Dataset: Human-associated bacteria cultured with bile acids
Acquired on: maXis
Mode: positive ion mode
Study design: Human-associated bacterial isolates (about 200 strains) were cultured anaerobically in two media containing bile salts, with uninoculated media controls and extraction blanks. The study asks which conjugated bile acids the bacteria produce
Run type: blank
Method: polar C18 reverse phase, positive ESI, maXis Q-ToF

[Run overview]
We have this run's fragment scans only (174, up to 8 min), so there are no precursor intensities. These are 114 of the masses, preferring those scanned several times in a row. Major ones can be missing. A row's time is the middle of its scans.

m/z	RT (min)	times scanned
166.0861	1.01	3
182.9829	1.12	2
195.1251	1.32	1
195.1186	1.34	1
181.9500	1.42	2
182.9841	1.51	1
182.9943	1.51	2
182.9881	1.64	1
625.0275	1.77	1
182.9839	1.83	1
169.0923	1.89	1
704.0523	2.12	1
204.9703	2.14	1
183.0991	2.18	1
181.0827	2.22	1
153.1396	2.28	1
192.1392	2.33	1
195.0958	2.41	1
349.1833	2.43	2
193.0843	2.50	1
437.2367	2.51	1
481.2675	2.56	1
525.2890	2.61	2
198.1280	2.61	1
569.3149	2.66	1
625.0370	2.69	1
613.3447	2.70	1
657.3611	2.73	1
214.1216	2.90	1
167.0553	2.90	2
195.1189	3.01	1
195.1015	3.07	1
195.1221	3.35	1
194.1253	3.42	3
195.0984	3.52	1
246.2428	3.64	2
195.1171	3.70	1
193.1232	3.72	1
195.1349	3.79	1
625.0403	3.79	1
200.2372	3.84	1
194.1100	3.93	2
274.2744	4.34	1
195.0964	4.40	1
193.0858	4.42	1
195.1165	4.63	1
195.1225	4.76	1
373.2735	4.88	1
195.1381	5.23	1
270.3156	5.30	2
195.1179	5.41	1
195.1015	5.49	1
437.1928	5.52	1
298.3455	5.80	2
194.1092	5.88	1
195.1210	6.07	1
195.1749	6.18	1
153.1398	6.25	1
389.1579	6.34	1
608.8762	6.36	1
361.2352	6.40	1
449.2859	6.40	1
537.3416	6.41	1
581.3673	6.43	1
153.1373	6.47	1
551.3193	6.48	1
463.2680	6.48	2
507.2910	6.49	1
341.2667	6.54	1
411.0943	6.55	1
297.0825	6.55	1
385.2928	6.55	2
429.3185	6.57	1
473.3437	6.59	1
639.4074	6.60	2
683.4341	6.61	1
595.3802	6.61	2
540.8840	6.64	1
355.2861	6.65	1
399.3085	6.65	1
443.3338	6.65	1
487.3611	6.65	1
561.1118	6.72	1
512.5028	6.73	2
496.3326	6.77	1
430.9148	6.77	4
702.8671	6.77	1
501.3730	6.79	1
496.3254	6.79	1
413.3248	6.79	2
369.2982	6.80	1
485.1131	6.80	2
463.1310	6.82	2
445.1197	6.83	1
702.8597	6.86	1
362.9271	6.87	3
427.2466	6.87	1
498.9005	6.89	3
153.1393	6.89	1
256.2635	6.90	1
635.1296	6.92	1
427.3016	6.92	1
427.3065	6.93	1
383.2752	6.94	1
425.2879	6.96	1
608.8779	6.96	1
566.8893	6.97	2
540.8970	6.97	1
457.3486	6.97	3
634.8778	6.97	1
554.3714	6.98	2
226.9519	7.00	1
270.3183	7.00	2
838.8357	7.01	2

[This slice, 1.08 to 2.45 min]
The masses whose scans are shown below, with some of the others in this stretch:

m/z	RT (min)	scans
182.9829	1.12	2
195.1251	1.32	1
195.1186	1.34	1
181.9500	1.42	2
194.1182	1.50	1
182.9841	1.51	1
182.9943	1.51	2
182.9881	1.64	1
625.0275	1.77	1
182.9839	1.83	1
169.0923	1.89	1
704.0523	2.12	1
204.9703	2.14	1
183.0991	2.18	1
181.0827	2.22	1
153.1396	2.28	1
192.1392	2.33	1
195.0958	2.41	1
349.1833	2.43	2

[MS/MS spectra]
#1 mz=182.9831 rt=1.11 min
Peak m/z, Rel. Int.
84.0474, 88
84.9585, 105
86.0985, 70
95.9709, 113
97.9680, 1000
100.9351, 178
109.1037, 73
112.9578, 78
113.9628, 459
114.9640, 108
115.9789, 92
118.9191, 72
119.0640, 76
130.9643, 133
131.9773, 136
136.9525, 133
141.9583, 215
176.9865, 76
Likely inorganic or metal-containing ion.

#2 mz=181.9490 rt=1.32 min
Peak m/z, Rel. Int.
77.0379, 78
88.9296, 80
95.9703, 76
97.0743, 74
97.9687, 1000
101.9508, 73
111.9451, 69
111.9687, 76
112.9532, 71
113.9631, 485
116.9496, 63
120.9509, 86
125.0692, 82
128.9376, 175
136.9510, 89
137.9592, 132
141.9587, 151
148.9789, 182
Likely inorganic or metal-containing ion.

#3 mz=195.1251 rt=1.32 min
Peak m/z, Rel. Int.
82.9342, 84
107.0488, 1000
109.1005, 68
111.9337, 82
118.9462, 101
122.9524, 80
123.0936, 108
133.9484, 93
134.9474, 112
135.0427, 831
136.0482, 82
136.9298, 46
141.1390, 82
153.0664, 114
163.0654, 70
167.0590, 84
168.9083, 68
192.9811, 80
No confident match or formula.

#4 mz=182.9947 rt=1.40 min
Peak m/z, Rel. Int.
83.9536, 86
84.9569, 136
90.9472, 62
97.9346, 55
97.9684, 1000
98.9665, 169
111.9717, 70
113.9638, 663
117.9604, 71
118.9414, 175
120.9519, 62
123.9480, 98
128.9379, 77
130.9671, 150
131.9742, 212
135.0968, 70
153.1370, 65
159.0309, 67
Likely inorganic or metal-containing ion.

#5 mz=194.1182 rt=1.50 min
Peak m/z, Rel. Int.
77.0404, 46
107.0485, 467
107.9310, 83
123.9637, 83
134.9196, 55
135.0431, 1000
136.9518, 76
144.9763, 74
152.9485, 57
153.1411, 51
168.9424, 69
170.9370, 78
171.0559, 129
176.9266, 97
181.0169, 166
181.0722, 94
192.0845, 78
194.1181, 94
The ion is C11H16NO2+. A better scan would help confirm this.
Assigned peaks: 107.0485: C7H7O+ loss of C4H9NO | 135.0431: C8H7O2+ loss of C3H9N | 194.1181: C11H16NO2+ (precursor)

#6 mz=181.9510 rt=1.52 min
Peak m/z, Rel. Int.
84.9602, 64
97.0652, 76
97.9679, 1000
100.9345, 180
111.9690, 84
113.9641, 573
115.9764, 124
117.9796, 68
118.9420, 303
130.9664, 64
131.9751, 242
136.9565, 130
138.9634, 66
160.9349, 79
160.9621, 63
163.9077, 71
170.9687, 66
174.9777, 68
Likely inorganic or metal-containing ion.

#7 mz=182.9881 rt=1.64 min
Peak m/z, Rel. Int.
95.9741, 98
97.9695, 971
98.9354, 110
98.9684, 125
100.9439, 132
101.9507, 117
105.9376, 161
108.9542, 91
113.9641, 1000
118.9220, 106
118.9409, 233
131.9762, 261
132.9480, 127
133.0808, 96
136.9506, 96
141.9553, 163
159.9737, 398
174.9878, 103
Likely inorganic or metal-containing ion.

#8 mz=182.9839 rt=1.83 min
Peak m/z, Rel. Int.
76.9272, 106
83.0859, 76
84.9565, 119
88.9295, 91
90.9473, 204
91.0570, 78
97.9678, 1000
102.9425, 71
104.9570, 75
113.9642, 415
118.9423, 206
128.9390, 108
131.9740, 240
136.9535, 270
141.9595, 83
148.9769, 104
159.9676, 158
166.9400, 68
Likely inorganic or metal-containing ion.

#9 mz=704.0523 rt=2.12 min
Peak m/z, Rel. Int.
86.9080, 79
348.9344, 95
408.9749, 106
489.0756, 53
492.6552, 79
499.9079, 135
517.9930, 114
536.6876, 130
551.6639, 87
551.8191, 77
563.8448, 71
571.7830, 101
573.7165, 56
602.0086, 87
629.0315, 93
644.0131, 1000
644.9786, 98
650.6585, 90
Candidate ion formulas, none certain: C18H21F3N3O23+, score 1.00. Top candidate: [M+H]+ of C18H20F3N3O23. If C18H21F3N3O23+: fragment formulas: 644.9786 C15H12F3N2O23+, 644.0131 C15H16F2N3O23+, 602.0086 C15H15F3NO21+.

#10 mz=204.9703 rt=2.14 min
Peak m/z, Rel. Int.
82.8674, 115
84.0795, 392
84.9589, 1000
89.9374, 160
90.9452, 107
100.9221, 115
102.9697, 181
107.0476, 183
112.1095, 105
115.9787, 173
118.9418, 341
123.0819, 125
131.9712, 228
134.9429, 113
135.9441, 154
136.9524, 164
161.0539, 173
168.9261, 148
Likely inorganic or metal-containing ion.

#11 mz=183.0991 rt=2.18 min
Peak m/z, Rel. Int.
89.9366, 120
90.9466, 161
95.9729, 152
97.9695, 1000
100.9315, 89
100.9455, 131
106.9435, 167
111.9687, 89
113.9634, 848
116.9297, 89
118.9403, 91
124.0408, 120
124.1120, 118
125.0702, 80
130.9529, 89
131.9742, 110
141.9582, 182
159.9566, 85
Likely inorganic or metal-containing ion. A better scan would help confirm this.

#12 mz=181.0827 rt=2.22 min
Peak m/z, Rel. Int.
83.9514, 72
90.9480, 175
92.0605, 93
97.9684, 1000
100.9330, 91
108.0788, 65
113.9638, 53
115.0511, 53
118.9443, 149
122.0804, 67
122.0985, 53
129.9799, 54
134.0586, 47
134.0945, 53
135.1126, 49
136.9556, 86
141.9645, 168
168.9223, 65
Likely inorganic or metal-containing ion. A better scan would help confirm this.

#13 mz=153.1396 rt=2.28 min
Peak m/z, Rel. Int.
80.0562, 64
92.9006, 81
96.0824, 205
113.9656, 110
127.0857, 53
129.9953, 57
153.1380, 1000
The ion is C9H17N2+. A better scan would help confirm this.

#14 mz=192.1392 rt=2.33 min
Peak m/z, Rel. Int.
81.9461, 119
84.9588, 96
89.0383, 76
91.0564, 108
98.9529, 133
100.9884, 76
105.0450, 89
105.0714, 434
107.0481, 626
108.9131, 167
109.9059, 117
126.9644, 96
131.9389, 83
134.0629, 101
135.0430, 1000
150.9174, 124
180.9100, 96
The ion is C12H18NO+. A better scan would help confirm this. Some main peaks are unassigned, so the spectrum may be mixed.

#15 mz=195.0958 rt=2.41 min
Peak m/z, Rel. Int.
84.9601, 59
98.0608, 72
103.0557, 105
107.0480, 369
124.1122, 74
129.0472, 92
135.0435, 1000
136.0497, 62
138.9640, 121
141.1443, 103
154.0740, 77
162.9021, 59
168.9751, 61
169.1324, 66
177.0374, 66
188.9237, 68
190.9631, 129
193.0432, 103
No annotation.

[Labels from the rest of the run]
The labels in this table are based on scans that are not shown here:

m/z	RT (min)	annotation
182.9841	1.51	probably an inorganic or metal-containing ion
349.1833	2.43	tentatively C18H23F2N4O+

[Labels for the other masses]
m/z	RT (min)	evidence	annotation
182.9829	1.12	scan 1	probably an inorganic or metal-containing ion
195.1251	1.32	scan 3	unknown
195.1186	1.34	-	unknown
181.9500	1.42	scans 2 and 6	probably an inorganic or metal-containing ion
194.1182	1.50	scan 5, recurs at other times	probably C11H16NO2+ (perhaps background, or a peak's tail)
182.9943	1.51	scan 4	probably an inorganic or metal-containing ion
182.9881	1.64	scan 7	probably an inorganic or metal-containing ion
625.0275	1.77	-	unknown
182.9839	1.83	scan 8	probably an inorganic or metal-containing ion
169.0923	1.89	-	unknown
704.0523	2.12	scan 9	unknown
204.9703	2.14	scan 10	probably an inorganic or metal-containing ion
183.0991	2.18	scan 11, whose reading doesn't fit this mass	unknown
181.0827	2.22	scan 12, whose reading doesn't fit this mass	unknown
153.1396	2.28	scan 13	probably C9H17N2+
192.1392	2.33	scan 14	probably C12H18NO+ (the spectrum may be mixed)
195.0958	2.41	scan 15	unknown